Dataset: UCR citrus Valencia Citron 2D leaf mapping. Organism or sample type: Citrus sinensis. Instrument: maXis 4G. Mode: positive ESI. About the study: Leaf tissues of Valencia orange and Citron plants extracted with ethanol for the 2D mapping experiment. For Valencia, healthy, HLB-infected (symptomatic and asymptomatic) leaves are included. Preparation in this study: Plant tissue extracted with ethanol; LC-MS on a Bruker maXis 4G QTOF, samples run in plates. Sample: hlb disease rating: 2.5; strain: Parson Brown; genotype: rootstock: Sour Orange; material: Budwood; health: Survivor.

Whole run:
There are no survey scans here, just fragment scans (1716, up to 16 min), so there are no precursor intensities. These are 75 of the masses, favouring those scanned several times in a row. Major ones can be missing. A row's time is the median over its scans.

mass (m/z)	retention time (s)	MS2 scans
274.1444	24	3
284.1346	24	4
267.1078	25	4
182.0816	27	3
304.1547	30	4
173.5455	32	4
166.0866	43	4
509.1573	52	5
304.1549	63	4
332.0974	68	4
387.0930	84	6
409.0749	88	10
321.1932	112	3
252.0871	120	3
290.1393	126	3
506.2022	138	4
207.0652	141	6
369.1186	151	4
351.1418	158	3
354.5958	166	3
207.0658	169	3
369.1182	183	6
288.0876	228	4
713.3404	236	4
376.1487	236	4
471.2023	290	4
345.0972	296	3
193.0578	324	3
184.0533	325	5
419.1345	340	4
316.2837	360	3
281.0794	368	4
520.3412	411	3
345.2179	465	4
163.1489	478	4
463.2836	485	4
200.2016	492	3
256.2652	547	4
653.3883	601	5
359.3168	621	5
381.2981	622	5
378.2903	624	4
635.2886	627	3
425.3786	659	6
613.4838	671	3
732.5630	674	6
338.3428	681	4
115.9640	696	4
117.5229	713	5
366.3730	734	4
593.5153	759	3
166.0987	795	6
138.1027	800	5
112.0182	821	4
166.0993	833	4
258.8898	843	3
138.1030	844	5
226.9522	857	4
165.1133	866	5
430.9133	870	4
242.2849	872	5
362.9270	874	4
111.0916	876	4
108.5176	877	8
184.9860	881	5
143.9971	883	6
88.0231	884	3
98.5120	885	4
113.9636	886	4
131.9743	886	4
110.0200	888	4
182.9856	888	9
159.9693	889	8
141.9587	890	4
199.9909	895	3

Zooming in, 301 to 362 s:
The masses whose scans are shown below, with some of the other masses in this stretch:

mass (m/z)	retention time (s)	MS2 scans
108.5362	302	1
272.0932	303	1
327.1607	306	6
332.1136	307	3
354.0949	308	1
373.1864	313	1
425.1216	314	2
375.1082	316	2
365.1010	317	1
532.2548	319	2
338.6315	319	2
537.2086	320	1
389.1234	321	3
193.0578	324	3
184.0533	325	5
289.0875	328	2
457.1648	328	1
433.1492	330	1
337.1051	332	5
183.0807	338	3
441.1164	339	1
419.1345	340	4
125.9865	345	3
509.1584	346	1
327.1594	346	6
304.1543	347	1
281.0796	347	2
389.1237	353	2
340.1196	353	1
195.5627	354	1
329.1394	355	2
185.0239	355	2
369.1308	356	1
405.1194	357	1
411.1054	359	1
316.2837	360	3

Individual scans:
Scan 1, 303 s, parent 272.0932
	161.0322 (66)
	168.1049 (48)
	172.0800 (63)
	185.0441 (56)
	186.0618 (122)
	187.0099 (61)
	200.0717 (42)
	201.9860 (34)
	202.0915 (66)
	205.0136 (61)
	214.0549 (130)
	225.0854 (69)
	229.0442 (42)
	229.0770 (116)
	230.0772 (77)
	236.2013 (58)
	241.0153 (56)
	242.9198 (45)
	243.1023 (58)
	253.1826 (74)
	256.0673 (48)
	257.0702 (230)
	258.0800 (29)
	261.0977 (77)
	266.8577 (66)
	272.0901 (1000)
Tentative composition C15H14NO4+. This scan alone may not settle the call.

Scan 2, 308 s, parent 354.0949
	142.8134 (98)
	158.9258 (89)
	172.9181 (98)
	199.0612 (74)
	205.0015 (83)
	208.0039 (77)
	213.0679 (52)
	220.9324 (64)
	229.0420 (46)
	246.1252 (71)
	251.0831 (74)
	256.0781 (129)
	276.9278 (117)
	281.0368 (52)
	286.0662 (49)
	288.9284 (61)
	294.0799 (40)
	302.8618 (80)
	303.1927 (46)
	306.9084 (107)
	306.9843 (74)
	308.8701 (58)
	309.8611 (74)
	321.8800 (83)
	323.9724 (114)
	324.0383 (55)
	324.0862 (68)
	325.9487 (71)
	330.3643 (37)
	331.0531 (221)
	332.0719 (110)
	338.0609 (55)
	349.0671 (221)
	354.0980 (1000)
The ion is C17H17NNaO6+. This ion alone may not settle the call.

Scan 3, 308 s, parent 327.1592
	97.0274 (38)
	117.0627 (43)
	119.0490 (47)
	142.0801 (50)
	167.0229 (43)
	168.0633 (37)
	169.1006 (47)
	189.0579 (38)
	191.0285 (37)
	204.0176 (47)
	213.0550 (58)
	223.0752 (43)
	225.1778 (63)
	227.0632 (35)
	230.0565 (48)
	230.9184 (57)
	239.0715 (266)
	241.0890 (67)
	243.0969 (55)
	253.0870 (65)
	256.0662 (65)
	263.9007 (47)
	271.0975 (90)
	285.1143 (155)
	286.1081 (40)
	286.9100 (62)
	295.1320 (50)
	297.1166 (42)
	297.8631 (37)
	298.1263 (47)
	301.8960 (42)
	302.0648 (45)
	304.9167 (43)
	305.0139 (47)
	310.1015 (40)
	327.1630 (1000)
Candidate ion formulas, none certain: C20H23O4+ 0.72. The first would be C20H22O4 as [M+H]+. Assuming C20H23O4+: fragment formulas: 295.1320 C19H19O3+, 285.1143 C17H17O4+, 271.0975 C16H15O4+, 253.0870 C16H13O3+, 239.0715 C15H11O3+, 223.0752 C15H11O2+, 213.0550 C13H9O3+, 169.1006 C13H13+, 119.0490 C8H7O+, 97.0274 C5H5O2+. Precursor loses CH4O to 295.1320, C4H8 to 271.0975.

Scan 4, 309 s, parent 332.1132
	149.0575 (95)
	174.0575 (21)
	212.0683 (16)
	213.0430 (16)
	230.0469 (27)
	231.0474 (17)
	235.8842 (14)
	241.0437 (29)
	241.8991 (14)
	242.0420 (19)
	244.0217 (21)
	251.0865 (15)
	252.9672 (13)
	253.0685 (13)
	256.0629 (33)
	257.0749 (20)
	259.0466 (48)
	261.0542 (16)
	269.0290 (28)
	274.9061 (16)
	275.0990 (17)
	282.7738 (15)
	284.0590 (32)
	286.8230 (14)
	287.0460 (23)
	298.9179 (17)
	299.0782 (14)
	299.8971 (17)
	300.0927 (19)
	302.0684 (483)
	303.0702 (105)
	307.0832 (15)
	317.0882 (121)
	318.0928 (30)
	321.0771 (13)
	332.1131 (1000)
Likely formula C17H17NO6 ([M+H]+, ion C17H18NO6+). This scan alone may not settle the call.
Structure candidates for C17H17NO6 [M+H]+, most likely first: 1,6-dihydroxy-3,4,5-trimethoxy-10-methylacridin-9-one, COc1cc(O)c2c(=O)c3ccc(O)c(OC)c3n(C)c2c1OC 5%; Citibrasine, COc1c(OC)c(OC)c2c(c1O)c(=O)c1cccc(O)c1n2C 5%; something else 90%
Fragment ions: 302.0684 C15H12NO6+ loss of C2H6; 332.1131 precursor

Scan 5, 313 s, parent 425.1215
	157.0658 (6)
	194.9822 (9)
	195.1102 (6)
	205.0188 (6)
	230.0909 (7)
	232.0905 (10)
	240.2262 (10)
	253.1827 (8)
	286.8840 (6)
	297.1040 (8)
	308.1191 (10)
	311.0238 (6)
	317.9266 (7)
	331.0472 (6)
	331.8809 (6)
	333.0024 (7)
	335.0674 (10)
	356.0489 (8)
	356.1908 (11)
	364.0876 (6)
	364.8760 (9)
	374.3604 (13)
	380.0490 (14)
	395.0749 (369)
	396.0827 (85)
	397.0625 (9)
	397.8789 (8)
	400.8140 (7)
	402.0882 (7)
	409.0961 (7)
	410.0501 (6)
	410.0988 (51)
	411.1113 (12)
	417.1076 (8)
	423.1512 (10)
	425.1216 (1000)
[M+Na]+ of C21H22O8; best candidate, uncertain: Nobiletin, COc1ccc(-c2cc(=O)c3c(OC)c(OC)c(OC)c(OC)c3o2)cc1OC. Likely class: Flavonoids.
Structure candidates for C21H22O8 [M+Na]+, most likely first: Nobiletin, COc1ccc(-c2cc(=O)c3c(OC)c(OC)c(OC)c(OC)c3o2)cc1OC 68%; something else 32%
Fragment ions: 395.0749 C19H16NaO8+ loss of C2H6; 425.1216 precursor

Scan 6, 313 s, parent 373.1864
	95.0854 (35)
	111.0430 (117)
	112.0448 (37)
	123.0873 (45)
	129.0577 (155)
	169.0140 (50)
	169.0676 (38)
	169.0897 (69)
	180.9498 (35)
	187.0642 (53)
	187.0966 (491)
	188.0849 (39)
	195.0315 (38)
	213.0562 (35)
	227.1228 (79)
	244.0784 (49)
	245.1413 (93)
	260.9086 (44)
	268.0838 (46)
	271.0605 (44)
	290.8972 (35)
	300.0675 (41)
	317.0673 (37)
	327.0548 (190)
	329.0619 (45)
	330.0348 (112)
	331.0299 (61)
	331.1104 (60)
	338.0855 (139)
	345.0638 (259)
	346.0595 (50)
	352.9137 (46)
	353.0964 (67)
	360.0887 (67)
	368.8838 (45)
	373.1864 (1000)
The ion is C18H29O8+. This scan alone may not settle the call.

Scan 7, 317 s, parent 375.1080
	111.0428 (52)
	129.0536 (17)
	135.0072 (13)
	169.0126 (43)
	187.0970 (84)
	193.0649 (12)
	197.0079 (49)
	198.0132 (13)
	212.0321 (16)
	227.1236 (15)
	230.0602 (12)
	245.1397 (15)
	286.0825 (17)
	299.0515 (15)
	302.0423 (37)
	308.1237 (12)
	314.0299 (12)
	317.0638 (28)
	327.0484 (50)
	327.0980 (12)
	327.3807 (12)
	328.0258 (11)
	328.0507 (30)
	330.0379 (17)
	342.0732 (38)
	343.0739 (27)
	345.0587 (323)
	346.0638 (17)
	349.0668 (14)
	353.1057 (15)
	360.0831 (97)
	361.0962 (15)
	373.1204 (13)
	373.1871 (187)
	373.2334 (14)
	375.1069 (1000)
[M+H]+ of C19H18O8; a weak lead is Gardenin D, COc1ccc(-c2cc(=O)c3c(O)c(OC)c(OC)c(OC)c3o2)cc1O or something close to it. Likely class: Flavonoids.
Fragment ions: 111.0428 C6H7O2+; 129.0536 C6H9O3+; 169.0126 C7H5O5+; 197.0079 C8H5O6+; 317.0638 C16H13O7+ loss of C3H6O; 327.0484 C17H11O7+; 345.0587 C17H13O8+ loss of C2H6; 375.1069 precursor

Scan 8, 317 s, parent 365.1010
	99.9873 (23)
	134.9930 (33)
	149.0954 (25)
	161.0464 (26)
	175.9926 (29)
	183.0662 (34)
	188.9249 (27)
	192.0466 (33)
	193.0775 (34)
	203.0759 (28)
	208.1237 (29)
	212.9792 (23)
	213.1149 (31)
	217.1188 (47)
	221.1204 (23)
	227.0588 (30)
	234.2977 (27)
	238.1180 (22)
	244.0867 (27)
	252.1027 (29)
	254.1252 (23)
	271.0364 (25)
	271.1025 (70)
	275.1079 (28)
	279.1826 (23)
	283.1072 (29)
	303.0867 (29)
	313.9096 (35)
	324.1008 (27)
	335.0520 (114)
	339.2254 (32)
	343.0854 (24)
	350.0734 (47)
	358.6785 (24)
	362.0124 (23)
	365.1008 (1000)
The ion is C19H18NaO6+. This scan alone may not settle the call.

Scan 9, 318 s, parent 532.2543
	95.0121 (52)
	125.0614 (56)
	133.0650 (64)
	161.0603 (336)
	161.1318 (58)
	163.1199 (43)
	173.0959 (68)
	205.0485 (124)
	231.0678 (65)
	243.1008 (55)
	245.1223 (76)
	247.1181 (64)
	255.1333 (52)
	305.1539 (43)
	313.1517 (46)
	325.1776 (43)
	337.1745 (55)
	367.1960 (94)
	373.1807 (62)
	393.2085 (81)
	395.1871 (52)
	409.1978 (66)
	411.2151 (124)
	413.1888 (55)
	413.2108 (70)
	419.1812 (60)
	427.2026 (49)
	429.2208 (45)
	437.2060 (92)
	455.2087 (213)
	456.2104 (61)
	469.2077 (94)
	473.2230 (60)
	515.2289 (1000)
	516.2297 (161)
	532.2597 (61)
Tentative composition C28H38NO9+.
Structure candidates for C28H34O9 [M+NH4]+, most likely first: CC(=O)OC1CC2C(C)(C)OC3CC(=O)OCC32C2CCC3(C)C(c4ccoc4)OC(=O)C4OC43C12C 11%; Citreohybriddione C, COC(=O)C12C(=O)C3(C)OC(C)(C=C4C56CCC(OC(C)=O)C(C)(C)C5C(CC41C)OC6=O)C2(C)C3=O 3%; something else 86%
Fragment ions: 95.0121 C5H3O2+; 133.0650 C9H9O+; 161.0603 C10H9O2+; 161.1318 C12H17+; 173.0959 C12H13O+; 205.0485 C11H9O4+; 243.1008 C15H15O3+; 247.1181 C11H19O6+; 305.1539 C21H21O2+; 325.1776 C21H25O3+; 367.1960 C16H31O9+; 373.1807 C25H25O3+; 395.1871 C24H27O5+; 409.1978 C25H29O5+; 411.2151 C25H31O5+; 419.1812 C26H27O5+; 455.2087 C26H31O7+ loss of C2H7NO2; 515.2289 C28H35O9+ loss of NH3; 532.2597 precursor

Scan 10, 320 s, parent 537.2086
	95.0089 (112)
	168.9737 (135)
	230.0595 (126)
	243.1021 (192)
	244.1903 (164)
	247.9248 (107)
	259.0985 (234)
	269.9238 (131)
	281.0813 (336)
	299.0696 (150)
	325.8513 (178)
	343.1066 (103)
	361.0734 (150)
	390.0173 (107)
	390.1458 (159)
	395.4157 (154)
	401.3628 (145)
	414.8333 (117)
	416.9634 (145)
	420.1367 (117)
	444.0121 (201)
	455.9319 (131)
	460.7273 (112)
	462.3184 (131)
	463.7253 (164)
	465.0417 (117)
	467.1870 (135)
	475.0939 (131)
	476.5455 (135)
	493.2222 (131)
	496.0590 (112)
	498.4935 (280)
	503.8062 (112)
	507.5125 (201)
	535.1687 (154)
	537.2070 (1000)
The ion is C30H33O9+. This scan alone may not settle the call. Much of the strong signal is not assigned to this ion.

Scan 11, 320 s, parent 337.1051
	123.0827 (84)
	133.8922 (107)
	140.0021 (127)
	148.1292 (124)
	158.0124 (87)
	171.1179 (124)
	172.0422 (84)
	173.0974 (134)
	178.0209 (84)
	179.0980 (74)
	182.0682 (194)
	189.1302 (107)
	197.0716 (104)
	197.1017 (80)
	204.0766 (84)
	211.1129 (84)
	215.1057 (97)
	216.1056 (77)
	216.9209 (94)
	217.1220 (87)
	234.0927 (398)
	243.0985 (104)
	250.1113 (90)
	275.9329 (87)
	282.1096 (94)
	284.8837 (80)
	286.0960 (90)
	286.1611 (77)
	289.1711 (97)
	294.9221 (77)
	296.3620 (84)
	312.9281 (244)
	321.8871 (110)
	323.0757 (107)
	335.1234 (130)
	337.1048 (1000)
The ion is C18H18NaO5+. This ion alone may not settle the call. Much of the strong signal is not assigned to this ion.

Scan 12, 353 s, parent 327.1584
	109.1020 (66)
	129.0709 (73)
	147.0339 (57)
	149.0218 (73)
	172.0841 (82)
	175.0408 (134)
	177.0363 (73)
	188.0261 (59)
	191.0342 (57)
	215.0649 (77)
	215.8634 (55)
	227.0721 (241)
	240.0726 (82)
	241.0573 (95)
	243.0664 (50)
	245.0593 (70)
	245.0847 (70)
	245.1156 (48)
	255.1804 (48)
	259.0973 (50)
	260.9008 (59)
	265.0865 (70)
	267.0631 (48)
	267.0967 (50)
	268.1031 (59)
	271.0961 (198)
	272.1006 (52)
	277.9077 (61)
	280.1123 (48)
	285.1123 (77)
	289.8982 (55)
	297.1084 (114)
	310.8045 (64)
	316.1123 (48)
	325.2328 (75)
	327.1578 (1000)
Tentative composition C20H23O4+.

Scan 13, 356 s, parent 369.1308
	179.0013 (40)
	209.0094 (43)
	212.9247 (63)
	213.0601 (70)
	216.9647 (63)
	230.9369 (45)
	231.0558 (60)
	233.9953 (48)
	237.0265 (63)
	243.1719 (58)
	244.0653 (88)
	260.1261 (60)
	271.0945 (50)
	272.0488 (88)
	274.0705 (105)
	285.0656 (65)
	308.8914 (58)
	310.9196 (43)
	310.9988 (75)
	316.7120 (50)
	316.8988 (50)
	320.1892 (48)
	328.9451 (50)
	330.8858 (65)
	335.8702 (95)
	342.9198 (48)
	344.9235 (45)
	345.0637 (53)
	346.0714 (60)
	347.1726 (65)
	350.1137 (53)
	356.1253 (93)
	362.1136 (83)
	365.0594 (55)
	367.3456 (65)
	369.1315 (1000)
Tentative composition C19H22NaO6+. This scan alone may not settle the call.

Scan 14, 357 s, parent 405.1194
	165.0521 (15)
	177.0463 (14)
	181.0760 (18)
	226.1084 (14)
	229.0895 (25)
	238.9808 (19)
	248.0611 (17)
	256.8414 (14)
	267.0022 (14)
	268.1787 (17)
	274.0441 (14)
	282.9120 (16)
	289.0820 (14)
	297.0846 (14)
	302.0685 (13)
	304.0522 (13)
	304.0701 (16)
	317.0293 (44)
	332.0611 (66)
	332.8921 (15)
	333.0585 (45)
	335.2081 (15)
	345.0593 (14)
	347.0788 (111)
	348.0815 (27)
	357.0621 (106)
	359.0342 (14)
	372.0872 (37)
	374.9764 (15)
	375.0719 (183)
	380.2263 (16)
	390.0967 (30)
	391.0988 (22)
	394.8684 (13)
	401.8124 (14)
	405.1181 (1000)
Likely formula C20H20O9 ([M+H]+, ion C20H21O9+). Likely class: Flavonoids.
Structure candidates for C20H20O9 [M+H]+, most likely first: COc1cc(-c2oc3c(OC)c(OC)c(O)c(OC)c3c(=O)c2OC)ccc1O 4%; COc1ccc(-c2oc3c(OC)c(OC)c(O)c(O)c3c(=O)c2OC)cc1OC 4%; COc1c(O)cccc1-c1oc2c(OC)c(OC)c(OC)c(OC)c2c(=O)c1O 4%; COc1cc(-c2oc3c(OC)c(OC)c(OC)c(OC)c3c(=O)c2O)ccc1O 3%; something else 85%
Fragment ions: 317.0293 C15H9O8+ loss of C5H12O; 333.0585 C16H13O8+ loss of C4H8O; 345.0593 C17H13O8+ loss of C3H8O; 347.0788 C17H15O8+ loss of C3H6O; 357.0621 C18H13O8+; 375.0719 C18H15O9+ loss of C2H6; 391.0988 C19H19O9+ loss of CH2; 405.1181 precursor

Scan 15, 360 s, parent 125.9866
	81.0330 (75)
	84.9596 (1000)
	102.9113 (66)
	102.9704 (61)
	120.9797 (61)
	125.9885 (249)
Reads as calcium adduct ion (CaC3H4NO2+).

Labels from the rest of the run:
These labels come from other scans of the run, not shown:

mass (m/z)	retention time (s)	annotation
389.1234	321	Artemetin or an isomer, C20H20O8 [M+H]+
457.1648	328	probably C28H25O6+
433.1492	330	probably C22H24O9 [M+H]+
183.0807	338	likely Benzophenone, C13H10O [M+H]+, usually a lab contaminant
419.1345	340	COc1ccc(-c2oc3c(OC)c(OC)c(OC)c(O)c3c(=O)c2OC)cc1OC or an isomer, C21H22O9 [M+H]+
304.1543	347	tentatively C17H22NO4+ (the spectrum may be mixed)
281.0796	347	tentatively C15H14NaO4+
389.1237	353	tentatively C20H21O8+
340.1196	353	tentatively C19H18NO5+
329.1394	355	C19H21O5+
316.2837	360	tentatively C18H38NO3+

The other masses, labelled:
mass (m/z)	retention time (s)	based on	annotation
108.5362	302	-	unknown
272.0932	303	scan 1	tentatively C15H14NO4+
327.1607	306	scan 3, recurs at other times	unknown (perhaps background, or a peak's tail)
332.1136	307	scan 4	probably C17H17NO6 [M+H]+
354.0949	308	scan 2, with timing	probably [M+Na]+ of the molecule that gives 332.1136 (C17H17NO6)
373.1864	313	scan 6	probably C18H29O8+
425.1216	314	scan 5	tentatively Nobiletin, C21H22O8 [M+Na]+
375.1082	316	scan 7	tentatively Gardenin D or an isomer, C19H18O8 [M+H]+
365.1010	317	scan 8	probably C19H18NaO6+
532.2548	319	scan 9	tentatively C28H38NO9+
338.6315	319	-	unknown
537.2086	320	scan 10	probably C30H33O9+ (the spectrum may be mixed)
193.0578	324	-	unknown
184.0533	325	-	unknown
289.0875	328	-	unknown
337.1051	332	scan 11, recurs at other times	probably C18H18NaO5+ (the spectrum may be mixed) (perhaps background, or a peak's tail)
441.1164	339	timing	probably [M+Na]+ of the molecule that gives 419.1345 (C21H22O9)
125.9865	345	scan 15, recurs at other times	probably a calcium adduct ion (perhaps background, or a peak's tail)
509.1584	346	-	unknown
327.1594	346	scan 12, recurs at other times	tentatively C20H23O4+ (perhaps background, or a peak's tail)
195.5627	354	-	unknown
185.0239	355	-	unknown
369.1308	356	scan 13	tentatively C19H22NaO6+
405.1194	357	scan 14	probably C20H20O9 [M+H]+
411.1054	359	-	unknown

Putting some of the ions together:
- At 307 s, 2 masses probably come from one molecule, C17H17NO6: 332.1136 [M+H]+ and 354.0949 [M+Na]+.
- At 340 s, 2 masses probably come from one molecule, COc1ccc(-c2oc3c(OC)c(OC)c(OC)c(O)c3c(=O)c2OC)cc1OC or an isomer (C21H22O9): 419.1345 [M+H]+ and 441.1164 [M+Na]+.